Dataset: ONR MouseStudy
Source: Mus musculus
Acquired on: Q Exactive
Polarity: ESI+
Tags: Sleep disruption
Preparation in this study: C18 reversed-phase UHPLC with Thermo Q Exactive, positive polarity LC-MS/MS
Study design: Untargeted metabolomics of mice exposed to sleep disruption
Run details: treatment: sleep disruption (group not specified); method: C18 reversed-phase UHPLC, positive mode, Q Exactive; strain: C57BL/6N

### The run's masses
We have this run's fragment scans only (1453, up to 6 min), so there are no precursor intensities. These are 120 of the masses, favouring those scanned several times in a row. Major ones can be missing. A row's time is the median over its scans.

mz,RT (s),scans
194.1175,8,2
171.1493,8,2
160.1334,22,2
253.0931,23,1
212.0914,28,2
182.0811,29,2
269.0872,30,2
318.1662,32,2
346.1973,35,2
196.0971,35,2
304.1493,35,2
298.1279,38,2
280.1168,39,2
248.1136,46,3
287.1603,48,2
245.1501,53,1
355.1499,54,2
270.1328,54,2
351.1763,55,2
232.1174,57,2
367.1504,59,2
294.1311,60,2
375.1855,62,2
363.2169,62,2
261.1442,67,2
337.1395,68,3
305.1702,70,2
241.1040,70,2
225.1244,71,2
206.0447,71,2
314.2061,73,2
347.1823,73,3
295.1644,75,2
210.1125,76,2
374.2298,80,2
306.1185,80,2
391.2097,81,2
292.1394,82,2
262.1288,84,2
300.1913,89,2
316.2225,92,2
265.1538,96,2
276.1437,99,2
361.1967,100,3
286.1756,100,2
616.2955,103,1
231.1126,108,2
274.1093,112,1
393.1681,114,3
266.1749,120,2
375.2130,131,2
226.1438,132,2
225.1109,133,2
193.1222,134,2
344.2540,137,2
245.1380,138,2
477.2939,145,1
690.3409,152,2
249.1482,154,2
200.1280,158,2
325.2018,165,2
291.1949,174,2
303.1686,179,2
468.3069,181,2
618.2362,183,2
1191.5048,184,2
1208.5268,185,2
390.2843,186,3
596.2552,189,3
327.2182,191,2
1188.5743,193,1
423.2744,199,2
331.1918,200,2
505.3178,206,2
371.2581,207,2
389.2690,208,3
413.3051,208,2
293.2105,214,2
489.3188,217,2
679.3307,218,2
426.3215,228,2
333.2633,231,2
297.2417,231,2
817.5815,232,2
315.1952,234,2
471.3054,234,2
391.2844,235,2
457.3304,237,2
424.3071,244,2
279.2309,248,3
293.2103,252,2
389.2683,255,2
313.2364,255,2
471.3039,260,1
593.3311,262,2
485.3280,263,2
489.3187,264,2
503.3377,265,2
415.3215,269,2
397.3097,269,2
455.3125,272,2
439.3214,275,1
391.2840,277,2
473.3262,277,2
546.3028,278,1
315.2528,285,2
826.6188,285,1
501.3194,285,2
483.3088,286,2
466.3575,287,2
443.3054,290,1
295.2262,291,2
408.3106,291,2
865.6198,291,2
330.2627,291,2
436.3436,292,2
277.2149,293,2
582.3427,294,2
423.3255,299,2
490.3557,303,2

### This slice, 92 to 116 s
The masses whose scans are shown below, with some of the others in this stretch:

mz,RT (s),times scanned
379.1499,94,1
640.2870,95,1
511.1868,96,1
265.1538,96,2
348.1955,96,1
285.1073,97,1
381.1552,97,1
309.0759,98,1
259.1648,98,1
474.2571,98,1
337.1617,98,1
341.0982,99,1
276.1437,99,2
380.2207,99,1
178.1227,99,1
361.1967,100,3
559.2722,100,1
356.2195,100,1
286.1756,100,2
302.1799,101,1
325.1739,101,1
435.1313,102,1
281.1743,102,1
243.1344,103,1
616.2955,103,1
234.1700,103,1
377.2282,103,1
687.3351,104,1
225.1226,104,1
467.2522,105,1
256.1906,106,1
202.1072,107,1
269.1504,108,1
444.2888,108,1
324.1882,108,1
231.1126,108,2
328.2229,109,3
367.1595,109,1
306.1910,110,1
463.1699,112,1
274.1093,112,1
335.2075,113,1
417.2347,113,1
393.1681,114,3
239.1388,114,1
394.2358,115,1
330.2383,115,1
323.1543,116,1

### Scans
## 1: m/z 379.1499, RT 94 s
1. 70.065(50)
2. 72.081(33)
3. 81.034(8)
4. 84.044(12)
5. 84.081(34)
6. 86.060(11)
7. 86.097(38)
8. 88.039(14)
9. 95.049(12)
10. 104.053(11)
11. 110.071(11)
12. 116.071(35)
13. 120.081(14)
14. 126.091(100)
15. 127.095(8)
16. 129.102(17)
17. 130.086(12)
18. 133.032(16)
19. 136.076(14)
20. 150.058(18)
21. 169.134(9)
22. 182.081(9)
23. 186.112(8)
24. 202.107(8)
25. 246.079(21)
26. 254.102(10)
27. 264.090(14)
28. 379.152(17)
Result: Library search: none. Formula: undetermined. Fragments with one fitting formula: 120.081 C8H10N+, 116.071 C5H10NO2+, 88.039 C3H6NO2+, 86.097 C5H12N+, 86.060 C4H8NO+, 84.081 C5H10N+, 84.044 C4H6NO+, 72.081 C4H10N+, 70.065 C4H8N+.

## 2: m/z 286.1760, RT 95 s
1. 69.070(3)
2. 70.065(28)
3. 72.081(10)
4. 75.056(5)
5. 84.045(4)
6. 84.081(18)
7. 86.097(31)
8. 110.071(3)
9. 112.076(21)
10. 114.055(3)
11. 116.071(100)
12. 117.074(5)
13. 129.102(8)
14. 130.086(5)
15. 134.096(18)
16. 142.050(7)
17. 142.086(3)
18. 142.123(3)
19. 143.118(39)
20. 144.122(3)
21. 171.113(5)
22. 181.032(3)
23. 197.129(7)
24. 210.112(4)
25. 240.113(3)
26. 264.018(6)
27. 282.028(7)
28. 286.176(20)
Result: Ion C13H24N3O4+, likely [M+H]+ of C13H23N3O4; structure open. Estimated probability 0.97. Likely class: Carboxylic acids and derivatives.
Chance of each structure for C13H23N3O4 [M+H]+: Gly-Ile-Pro, CCC(C)C(NC(=O)CN)C(=O)N1CCCC1C(=O)O 0.19 | CC(C)CC(N)C(=O)NCC(=O)N1CCCC1C(=O)O 0.04 | Gly-Leu-Pro, CC(C)CC(NC(=O)CN)C(=O)N1CCCC1C(=O)O 0.04 | none of these 0.73
Fragment ions: 70.065: C4H8N+ | 72.081: C4H10N+ | 75.056: C2H7N2O+ | 84.045: C4H6NO+ | 84.081: C5H10N+ | 86.097: C5H12N+ | 112.076: C6H10NO+ loss of C7H14N2O3 | 116.071: C5H10NO2+ loss of C8H14N2O2 | 129.102: C6H13N2O+ loss of C7H11NO3 | 130.086: C6H12NO2+ loss of C7H12N2O2 | 134.096: C9H12N+ loss of C4H12N2O4 | 142.050: C6H8NO3+ loss of C7H16N2O | 143.118: C7H15N2O+ loss of C6H9NO3 | 171.113: C8H15N2O2+ loss of C5H9NO2 | 197.129: C10H17N2O2+ loss of C3H7NO2 | 286.176: precursor

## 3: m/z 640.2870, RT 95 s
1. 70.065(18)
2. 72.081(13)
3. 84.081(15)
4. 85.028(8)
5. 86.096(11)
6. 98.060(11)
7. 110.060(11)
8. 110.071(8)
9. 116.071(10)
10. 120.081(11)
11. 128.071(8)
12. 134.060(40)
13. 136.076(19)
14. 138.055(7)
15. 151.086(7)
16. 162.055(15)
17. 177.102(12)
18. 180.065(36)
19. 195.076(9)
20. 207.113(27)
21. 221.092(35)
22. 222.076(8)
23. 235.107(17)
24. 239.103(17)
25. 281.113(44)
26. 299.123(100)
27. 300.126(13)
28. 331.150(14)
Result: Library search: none. Formula: undetermined. Fragments with one fitting formula: 120.081 C8H10N+, 116.071 C5H10NO2+, 86.096 C5H12N+, 85.028 C4H5O2+, 84.081 C5H10N+, 72.081 C4H10N+, 70.065 C4H8N+.

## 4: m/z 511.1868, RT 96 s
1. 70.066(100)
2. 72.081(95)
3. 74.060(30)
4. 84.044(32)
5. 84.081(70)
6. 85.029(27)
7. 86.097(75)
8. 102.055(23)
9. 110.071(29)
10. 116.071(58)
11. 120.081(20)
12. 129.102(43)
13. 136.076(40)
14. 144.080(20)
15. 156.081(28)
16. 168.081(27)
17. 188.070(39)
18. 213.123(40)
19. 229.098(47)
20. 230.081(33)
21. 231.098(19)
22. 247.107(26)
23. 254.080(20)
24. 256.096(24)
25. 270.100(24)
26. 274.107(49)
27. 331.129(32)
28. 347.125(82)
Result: Ion formula probably C23H31N2O11+. Estimated probability 0.54.
Fragment ions: 70.066: C4H8N+ | 72.081: C4H10N+ | 74.060: C3H8NO+ | 84.044: C4H6NO+ | 84.081: C5H10N+ | 85.029: C4H5O2+ | 86.097: C5H12N+ | 102.055: C4H8NO2+ | 116.071: C5H10NO2+ | 120.081: C8H10N+ | 129.102: C6H13N2O+ | 136.076: C8H10NO+ | 144.080: C10H10N+ | 156.081: C11H10N+ | 168.081: C12H10N+ | 188.070: C11H10NO2+ | 213.123: C10H17N2O3+ | 229.098: C13H13N2O2+ | 230.081: C13H12NO3+ | 231.098: C9H15N2O5+ | 247.107: C13H15N2O3+ | 254.080: C15H12NO3+ | 256.096: C15H14NO3+ | 270.100: C15H14N2O3+• | 274.107: C15H16NO4+ | 331.129: C17H19N2O5+ loss of C6H12O6 | 347.125: C17H19N2O6+ loss of C6H12O5

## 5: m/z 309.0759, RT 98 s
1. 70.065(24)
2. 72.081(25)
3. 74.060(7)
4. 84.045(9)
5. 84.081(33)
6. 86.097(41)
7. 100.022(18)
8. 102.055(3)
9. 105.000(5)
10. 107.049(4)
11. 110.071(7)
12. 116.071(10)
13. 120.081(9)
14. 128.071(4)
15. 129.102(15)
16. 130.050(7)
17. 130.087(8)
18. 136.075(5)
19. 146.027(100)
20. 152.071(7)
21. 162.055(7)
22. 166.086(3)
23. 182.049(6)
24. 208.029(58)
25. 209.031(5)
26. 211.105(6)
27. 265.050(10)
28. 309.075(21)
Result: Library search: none. Formula: undetermined. Fragments with one fitting formula: 130.050 C5H8NO3+, 120.081 C8H10N+, 116.071 C5H10NO2+, 86.097 C5H12N+, 84.081 C5H10N+, 84.045 C4H6NO+, 74.060 C3H8NO+, 72.081 C4H10N+, 70.065 C4H8N+.

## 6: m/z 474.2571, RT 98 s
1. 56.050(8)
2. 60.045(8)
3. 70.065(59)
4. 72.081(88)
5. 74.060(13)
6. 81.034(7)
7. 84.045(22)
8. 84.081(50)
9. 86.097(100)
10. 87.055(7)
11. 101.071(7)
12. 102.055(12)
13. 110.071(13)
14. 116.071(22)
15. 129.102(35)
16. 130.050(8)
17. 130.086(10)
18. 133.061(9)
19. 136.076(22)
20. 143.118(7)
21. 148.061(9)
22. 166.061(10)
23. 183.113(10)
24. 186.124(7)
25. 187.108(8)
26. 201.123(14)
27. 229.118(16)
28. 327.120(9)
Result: Ion C20H36N5O8+, likely [M+H]+ of C20H35N5O8; structure open. Estimated probability 0.74.
Fragment ions: 56.050: C3H6N+ | 60.045: C2H6NO+ | 70.065: C4H8N+ | 72.081: C4H10N+ | 74.060: C3H8NO+ | 81.034: C5H5O+ | 84.045: C4H6NO+ | 84.081: C5H10N+ | 86.097: C5H12N+ | 87.055: C3H7N2O+ | 101.071: C4H9N2O+ | 102.055: C4H8NO2+ | 110.071: C5H8N3+ | 116.071: C5H10NO2+ | 129.102: C6H13N2O+ | 130.050: C5H8NO3+ | 130.086: C6H12NO2+ | 133.061: C4H9N2O3+ | 136.076: C8H10NO+ | 143.118: C7H15N2O+ | 166.061: C7H8N3O2+ | 183.113: C9H15N2O2+ | 186.124: C8H16N3O2+ | 187.108: C8H15N2O3+ | 201.123: C9H17N2O3+ | 229.118: C10H17N2O4+ | 327.120: C14H19N2O7+ loss of C6H17N3O

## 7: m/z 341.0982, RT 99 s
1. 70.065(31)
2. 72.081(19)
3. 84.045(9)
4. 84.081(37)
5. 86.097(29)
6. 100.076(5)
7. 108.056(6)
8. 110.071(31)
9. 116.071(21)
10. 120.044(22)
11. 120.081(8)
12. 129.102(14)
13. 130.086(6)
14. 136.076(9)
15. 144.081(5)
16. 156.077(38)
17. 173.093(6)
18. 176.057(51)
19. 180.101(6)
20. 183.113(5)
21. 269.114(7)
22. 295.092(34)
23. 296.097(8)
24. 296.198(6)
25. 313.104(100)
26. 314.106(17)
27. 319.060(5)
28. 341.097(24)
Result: Ion C15H13N6O4+, likely [M+H]+ of C15H12N6O4; structure open. Estimated probability 0.75.
Chance of each structure for C15H12N6O4 [M+H]+: Nc1nc2ncc(CN(C=O)c3ccc(C(=O)O)cc3)nc2c(=O)[nH]1 0.44 | Nc1nc2ncc(CNc3ccc(C(=O)C(=O)O)cc3)nc2c(=O)[nH]1 0.12 | Nc1nc2ncc(CNc3ccc(C(=O)OC=O)cc3)nc2c(=O)[nH]1 (in silico) 0.03 | none of these 0.41
Fragment ions: 84.045: C4H6NO+ | 108.056: C5H6N3+ | 110.071: C5H8N3+ | 120.044: C7H6NO+ | 144.081: C10H10N+ loss of C5H3N5O4 | 176.057: C7H6N5O+ loss of C8H7NO3 | 269.114: C13H13N6O+ loss of C2O3 | 295.092: C14H11N6O2+ loss of CH2O2 | 313.104: C14H13N6O3+ loss of CO | 341.097: precursor

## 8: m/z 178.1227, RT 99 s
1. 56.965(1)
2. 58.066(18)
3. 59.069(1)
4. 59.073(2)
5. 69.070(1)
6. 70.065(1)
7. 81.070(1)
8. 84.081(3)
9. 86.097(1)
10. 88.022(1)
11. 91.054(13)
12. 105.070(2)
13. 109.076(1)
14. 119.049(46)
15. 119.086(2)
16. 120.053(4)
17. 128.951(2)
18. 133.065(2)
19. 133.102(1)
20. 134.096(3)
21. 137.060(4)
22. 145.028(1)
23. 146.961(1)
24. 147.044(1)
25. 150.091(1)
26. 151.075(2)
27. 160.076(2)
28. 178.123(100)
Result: The ion is C11H16NO+. Estimated probability 1.00.
Chance of each structure for C11H16NO [M]+: (3-formylphenyl)methyl-trimethylazanium, C[N+](C)(C)Cc1cccc(C=O)c1 0.34 | (2-formylphenyl)methyl-trimethylazanium, C[N+](C)(C)Cc1ccccc1C=O 0.27 | trimethyl(phenacyl)azanium, C[N+](C)(C)CC(=O)c1ccccc1 0.16 | (4-formylphenyl)methyl-trimethylazanium, C[N+](C)(C)Cc1ccc(C=O)cc1 0.04 | none of these 0.19
Fragment ions: 58.066: C3H8N+ loss of C8H8O | 84.081: C5H10N+ loss of C6H6O | 91.054: C7H7+ loss of C4H9NO | 105.070: C8H9+ loss of C3H7NO | 119.049: C8H7O+ loss of C3H9N | 119.086: C9H11+ loss of C2H5NO | 134.096: C9H12N+ loss of C2H4O | 178.123: precursor

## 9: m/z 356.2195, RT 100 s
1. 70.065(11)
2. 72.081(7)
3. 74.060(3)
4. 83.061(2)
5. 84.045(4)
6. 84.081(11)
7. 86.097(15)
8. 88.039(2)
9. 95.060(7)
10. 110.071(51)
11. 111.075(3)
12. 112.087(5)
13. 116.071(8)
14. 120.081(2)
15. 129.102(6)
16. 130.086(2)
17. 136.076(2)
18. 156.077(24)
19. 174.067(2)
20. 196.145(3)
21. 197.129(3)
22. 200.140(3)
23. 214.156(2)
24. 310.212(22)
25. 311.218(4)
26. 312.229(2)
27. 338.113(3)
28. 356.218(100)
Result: Ion C17H30N3O5+, likely [M+H]+ of C17H29N3O5; structure open. Estimated probability 0.80.
Fragment ions: 70.065: C4H8N+ | 72.081: C4H10N+ | 74.060: C3H8NO+ | 83.061: C4H7N2+ | 84.045: C4H6NO+ | 84.081: C5H10N+ | 86.097: C5H12N+ | 95.060: C5H7N2+ | 110.071: C5H8N3+ | 112.087: C5H10N3+ | 116.071: C5H10NO2+ | 120.081: C8H10N+ | 129.102: C6H13N2O+ | 130.086: C6H12NO2+ | 136.076: C8H10NO+ | 156.077: C6H10N3O2+ | 174.067: C9H8N3O+ | 196.145: C10H18N3O+ loss of C7H12O4 | 197.129: C10H17N2O2+ loss of C7H13NO3 | 200.140: C9H18N3O2+ loss of C8H12O3 | 310.212: C16H28N3O3+ loss of CH2O2 | 356.218: precursor

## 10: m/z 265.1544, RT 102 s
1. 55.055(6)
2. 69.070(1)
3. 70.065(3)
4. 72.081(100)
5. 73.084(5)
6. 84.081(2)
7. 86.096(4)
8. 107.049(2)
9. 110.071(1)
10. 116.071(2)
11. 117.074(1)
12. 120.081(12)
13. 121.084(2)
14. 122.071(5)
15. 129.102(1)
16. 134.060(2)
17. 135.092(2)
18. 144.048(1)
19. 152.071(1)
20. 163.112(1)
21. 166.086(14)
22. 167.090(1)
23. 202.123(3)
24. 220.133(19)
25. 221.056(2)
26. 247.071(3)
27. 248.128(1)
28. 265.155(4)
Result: C14H20N2O3, [M+H]+: Valylphenylalanine or an isomer (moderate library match). CC(C)C(N)C(=O)NC(Cc1ccccc1)C(=O)O.
Fragment ions: 55.055: C4H7+ | 70.065: C4H8N+ loss of C10H13NO3 | 72.081: C4H10N+ loss of C10H11NO3 | 84.081: C5H10N+ loss of C9H11NO3 | 86.096: C5H12N+ loss of C9H9NO3 | 107.049: C7H7O+ loss of C7H14N2O2 | 116.071: C5H10NO2+ loss of C9H11NO | 120.081: C8H10N+ loss of C6H11NO3 | 166.086: C9H12NO2+ loss of C5H9NO | 265.155: precursor

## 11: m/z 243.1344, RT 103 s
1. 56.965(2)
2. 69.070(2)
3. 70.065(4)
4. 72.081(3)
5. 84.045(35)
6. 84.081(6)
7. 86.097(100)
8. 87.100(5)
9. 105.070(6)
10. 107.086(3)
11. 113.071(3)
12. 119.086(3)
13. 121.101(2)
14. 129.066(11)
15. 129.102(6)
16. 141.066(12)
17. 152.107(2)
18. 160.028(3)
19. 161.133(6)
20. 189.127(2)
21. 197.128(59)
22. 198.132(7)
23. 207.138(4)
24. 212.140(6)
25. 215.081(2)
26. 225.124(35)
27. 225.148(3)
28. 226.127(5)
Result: Ion C11H19N2O4+, likely [M+H]+ of C11H18N2O4; structure open. Estimated probability 0.81.
Chance of each structure for C11H18N2O4 [M+H]+: 3-(5-butan-2-yl-3,6-dioxopiperazin-2-yl)propanoic acid, CCC(C)C1NC(=O)C(CCC(=O)O)NC1=O 0.07 | PyroglutamylIsoleucine, CCC(C)C(NC(=O)C1CCC(=O)N1)C(=O)O 0.06 | Pyroglutamylleucine, CC(C)CC(NC(=O)C1CCC(=O)N1)C(=O)O 0.05 | none of these 0.82
Fragment ions: 84.045: C4H6NO+ loss of C7H13NO3 | 84.081: C5H10N+ loss of C6H9NO4 | 86.097: C5H12N+ loss of C6H7NO4 | 105.070: C8H9+ loss of C3H10N2O4 | 129.066: C5H9N2O2+ loss of C6H10O2 | 129.102: C6H13N2O+ loss of C5H6O3 | 141.066: C6H9N2O2+ loss of C5H10O2 | 197.128: C10H17N2O2+ loss of CH2O2 | 225.124: C11H17N2O3+ loss of H2O

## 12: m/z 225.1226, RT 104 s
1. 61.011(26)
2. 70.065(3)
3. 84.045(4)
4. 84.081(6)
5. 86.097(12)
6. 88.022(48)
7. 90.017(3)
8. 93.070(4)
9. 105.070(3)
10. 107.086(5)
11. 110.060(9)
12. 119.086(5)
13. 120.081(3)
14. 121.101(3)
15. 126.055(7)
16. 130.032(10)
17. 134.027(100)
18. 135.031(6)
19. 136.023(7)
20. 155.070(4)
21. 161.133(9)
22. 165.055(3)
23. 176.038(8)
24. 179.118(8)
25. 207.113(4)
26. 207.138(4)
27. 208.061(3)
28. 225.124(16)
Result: The ion is C11H17N2O3+. A better scan would help confirm this. Much of the strong signal is not assigned to this ion.

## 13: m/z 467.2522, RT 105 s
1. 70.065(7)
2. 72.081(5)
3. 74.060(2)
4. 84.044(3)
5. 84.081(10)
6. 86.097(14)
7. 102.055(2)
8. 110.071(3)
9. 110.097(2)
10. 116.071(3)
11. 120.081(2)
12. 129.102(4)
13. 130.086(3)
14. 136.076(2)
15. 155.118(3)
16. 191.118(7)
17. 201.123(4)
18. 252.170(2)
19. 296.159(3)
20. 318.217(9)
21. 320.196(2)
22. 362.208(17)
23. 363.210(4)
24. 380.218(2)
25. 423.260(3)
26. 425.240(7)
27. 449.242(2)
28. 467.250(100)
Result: Ion formula probably C22H35N4O7+. Estimated probability 0.72.
Fragment ions: 70.065: C4H8N+ | 72.081: C4H10N+ | 74.060: C3H8NO+ | 84.044: C4H6NO+ | 84.081: C5H10N+ | 86.097: C5H12N+ | 102.055: C4H8NO2+ | 110.071: C5H8N3+ | 110.097: C7H12N+ | 116.071: C5H10NO2+ | 120.081: C8H10N+ | 129.102: C6H13N2O+ | 130.086: C6H12NO2+ | 136.076: C8H10NO+ | 155.118: C8H15N2O+ | 191.118: C11H15N2O+ | 201.123: C9H17N2O3+ | 252.170: C13H22N3O2+ | 296.159: C14H22N3O4+ loss of C8H13NO3 | 318.217: C18H28N3O2+ loss of C4H7NO5 | 320.196: C17H26N3O3+ loss of C5H9NO4 | 362.208: C19H28N3O4+ loss of C3H7NO3 | 380.218: C19H30N3O5+ loss of C3H5NO2 | 423.260: C21H35N4O5+ loss of CO2 | 425.240: C20H33N4O6+ loss of C2H2O | 449.242: C22H33N4O6+ loss of H2O | 467.250: precursor

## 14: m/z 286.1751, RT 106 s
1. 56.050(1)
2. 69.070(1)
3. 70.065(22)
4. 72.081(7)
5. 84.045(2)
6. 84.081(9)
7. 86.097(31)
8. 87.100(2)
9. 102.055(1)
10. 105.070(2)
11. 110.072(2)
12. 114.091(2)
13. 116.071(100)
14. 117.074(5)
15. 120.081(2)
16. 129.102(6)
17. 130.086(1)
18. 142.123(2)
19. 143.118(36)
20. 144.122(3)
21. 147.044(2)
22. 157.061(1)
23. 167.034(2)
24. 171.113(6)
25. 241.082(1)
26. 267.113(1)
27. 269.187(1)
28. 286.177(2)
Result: [M+H]+ of C13H23N3O4; a weak lead is Ala-Val-Pro, CC(N)C(=O)NC(C(=O)N1CCCC1C(=O)O)C(C)C or something close to it. Estimated probability 0.50. Likely class: Carboxylic acids and derivatives.
Fragment ions: 70.065: C4H8N+ | 72.081: C4H10N+ | 84.081: C5H10N+ | 86.097: C5H12N+ | 116.071: C5H10NO2+ loss of C8H14N2O2 | 129.102: C6H13N2O+ loss of C7H11NO3 | 143.118: C7H15N2O+ loss of C6H9NO3 | 171.113: C8H15N2O2+ loss of C5H9NO2 | 286.177: precursor

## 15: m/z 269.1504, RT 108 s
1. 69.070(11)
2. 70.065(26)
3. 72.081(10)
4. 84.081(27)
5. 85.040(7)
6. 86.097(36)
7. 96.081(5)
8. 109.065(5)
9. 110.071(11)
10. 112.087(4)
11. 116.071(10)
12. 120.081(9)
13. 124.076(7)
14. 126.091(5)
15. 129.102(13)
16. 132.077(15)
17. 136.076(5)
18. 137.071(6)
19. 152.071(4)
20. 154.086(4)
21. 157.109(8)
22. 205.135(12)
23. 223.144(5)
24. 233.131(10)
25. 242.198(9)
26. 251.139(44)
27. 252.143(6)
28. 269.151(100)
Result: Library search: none. Ranked ion formulas (unconfirmed): C13H21N2O4+ 0.53. Top candidate: [M+H]+ of C13H20N2O4. Assuming C13H21N2O4+: fragments: 251.139 C13H19N2O3+, 223.144 C12H19N2O2+, 205.135 C12H17N2O+, 154.086 C8H12NO2+, 152.071 C8H10NO2+, 137.071 C7H9N2O+, 136.076 C8H10NO+, 129.102 C6H13N2O+, 126.091 C7H12NO+, 124.076 C7H10NO+, 120.081 C8H10N+, 116.071 C5H10NO2+, 109.065 C7H9O+, 96.081 C6H10N+, 86.097 C5H12N+, 85.040 C3H5N2O+, 84.081 C5H10N+, 72.081 C4H10N+, 70.065 C4H8N+, 69.070 C5H9+. Precursor loses H2O to 251.139, 2 H2O to 233.131, CH2O2 + H2O to 205.135.

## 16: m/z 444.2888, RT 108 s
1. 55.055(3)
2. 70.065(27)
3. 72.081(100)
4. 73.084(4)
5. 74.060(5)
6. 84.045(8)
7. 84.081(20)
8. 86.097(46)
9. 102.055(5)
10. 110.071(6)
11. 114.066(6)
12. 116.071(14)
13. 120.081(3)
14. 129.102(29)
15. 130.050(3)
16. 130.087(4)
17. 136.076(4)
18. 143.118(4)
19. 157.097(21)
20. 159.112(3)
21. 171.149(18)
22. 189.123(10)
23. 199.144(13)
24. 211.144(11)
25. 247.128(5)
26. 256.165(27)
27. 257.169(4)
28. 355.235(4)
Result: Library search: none. Ranked ion formulas (unconfirmed): C22H42N3O4S+ 0.17. Fragments with one fitting formula: 116.071 C5H10NO2+, 102.055 C4H8NO2+, 86.097 C5H12N+, 84.081 C5H10N+, 84.045 C4H6NO+, 72.081 C4H10N+, 70.065 C4H8N+.

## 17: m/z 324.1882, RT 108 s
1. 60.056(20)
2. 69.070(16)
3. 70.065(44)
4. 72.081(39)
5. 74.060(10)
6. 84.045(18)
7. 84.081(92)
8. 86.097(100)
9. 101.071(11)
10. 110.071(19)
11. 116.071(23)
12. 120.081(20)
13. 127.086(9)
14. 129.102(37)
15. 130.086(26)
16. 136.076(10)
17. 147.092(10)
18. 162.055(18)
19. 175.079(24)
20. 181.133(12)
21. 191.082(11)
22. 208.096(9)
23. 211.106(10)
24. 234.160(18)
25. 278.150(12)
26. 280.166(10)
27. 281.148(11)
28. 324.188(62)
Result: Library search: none. Formula: undetermined. Fragments with one fitting formula: 120.081 C8H10N+, 116.071 C5H10NO2+, 101.071 C4H9N2O+, 86.097 C5H12N+, 84.081 C5H10N+, 84.045 C4H6NO+, 74.060 C3H8NO+, 72.081 C4H10N+, 70.065 C4H8N+, 69.070 C5H9+.

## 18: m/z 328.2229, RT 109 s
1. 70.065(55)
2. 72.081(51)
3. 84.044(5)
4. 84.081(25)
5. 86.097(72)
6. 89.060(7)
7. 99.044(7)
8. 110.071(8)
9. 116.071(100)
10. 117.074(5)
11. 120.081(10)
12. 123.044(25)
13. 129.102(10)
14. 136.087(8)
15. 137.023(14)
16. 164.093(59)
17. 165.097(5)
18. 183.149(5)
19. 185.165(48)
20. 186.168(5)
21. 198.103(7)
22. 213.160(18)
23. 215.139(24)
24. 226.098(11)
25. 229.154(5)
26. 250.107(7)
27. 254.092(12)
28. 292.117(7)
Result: Ion C16H30N3O4+, likely [M+H]+ of C16H29N3O4; structure open. Estimated probability 0.98.
Fragment ions: 70.065: C4H8N+ | 72.081: C4H10N+ | 84.044: C4H6NO+ | 84.081: C5H10N+ | 86.097: C5H12N+ | 99.044: C5H7O2+ | 110.071: C5H8N3+ | 116.071: C5H10NO2+ | 120.081: C8H10N+ | 123.044: C7H7O2+ | 129.102: C6H13N2O+ loss of C10H17NO3 | 136.087: C7H10N3+ loss of C9H20O4 | 137.023: C7H5O3+ | 183.149: C10H19N2O+ loss of C6H11NO3 | 185.165: C10H21N2O+ loss of C6H9NO3 | 213.160: C11H21N2O2+ loss of C5H9NO2 | 215.139: C10H19N2O3+ loss of C6H11NO | 229.154: C11H21N2O3+ loss of C5H9NO

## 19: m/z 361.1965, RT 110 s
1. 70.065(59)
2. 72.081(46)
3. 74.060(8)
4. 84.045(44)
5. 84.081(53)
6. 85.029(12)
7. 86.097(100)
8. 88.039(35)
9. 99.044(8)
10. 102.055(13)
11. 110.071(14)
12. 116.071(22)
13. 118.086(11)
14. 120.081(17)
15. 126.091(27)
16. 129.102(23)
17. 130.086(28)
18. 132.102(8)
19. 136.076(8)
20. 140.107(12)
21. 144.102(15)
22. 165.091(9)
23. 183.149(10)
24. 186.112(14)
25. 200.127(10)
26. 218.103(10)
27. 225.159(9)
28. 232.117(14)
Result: Ion formula probably C16H29N2O7+. A better scan would help confirm this. Estimated probability 0.72.
Fragment ions: 70.065: C4H8N+ | 72.081: C4H10N+ | 74.060: C3H8NO+ | 84.045: C4H6NO+ | 84.081: C5H10N+ | 85.029: C4H5O2+ | 86.097: C5H12N+ | 88.039: C3H6NO2+ | 99.044: C5H7O2+ | 102.055: C4H8NO2+ | 116.071: C5H10NO2+ | 118.086: C5H12NO2+ | 120.081: C8H10N+ | 126.091: C7H12NO+ | 129.102: C6H13N2O+ | 130.086: C6H12NO2+ | 132.102: C6H14NO2+ | 136.076: C8H10NO+ | 140.107: C8H14NO+ | 144.102: C7H14NO2+ | 165.091: C10H13O2+ loss of C6H16N2O5 | 183.149: C10H19N2O+ loss of C6H10O6 | 186.112: C9H16NO3+ loss of C7H13NO4 | 200.127: C10H18NO3+ loss of C6H11NO4 | 218.103: C9H16NO5+ loss of C7H13NO2 | 225.159: C12H21N2O2+ loss of C4H8O5 | 232.117: C10H18NO5+ loss of C6H11NO2

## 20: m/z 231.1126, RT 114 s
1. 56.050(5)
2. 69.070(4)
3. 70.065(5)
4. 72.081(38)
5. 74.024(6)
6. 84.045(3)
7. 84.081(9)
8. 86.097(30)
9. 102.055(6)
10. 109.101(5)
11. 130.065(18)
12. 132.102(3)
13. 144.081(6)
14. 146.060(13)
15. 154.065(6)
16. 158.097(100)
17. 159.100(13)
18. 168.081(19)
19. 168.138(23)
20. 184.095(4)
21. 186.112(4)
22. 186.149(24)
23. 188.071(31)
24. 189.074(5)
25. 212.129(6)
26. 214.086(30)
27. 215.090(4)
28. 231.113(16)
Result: Level 3: C13H14N2O2 | [M+H]+ | Tetrahydroharman-3-carboxylic acid or isomer | CC1NC(C(=O)O)Cc2c1[nH]c1ccccc21.
Fragment ions: 56.050: C3H6N+ loss of C10H9NO2 | 74.024: C2H4NO2+ loss of C11H11N | 102.055: C4H8NO2+ loss of C9H7N | 130.065: C9H8N+ loss of C4H7NO2 | 144.081: C10H10N+ loss of C3H5NO2 | 146.060: C9H8NO+ loss of C4H7NO | 154.065: C11H8N+ loss of C2H7NO2 | 158.097: C11H12N+ loss of C2H3NO2 | 168.081: C12H10N+ loss of CH5NO2 | 188.071: C11H10NO2+ loss of C2H5N | 214.086: C13H12NO2+ loss of NH3 | 231.113: precursor

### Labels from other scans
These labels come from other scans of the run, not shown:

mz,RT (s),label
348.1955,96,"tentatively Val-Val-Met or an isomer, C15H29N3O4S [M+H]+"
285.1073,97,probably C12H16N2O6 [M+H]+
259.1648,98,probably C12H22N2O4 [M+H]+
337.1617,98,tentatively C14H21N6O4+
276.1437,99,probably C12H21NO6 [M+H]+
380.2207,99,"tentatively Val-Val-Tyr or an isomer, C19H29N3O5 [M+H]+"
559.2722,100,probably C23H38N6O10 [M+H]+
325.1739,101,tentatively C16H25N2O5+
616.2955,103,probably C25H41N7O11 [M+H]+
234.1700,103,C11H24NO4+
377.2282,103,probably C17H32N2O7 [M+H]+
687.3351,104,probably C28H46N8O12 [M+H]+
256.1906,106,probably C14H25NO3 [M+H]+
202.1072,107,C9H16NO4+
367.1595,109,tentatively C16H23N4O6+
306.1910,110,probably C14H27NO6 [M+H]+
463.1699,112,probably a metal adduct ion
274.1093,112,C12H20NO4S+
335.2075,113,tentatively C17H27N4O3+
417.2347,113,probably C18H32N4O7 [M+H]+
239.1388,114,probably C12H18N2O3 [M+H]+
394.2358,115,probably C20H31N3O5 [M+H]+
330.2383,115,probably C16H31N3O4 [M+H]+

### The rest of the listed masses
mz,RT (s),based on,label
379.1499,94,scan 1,unassigned
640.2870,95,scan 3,unassigned
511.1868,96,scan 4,tentatively C23H31N2O11+
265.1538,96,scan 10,"tentatively Valylphenylalanine or an isomer, C14H20N2O3 [M+H]+"
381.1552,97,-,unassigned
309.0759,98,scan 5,unassigned
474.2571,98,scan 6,probably C20H35N5O8 [M+H]+
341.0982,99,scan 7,probably C15H12N6O4 [M+H]+
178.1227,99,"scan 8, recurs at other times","C11H16NO+ (perhaps background, or a peak's tail)"
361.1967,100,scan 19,tentatively C16H29N2O7+
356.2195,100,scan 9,probably C17H29N3O5 [M+H]+
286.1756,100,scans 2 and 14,"tentatively Ala-Val-Pro or an isomer, C13H23N3O4 [M+H]+"
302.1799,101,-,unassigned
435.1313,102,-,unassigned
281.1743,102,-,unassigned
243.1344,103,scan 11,probably C11H18N2O4 [M+H]+
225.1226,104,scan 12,probably C11H17N2O3+ (the spectrum may be mixed)
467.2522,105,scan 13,tentatively C22H35N4O7+
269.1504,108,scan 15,unassigned
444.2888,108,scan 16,unassigned
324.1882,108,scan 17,unassigned
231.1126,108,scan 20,"tentatively Tetrahydroharman-3-carboxylic acid or an isomer, C13H14N2O2 [M+H]+"
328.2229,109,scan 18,probably C16H29N3O4 [M+H]+
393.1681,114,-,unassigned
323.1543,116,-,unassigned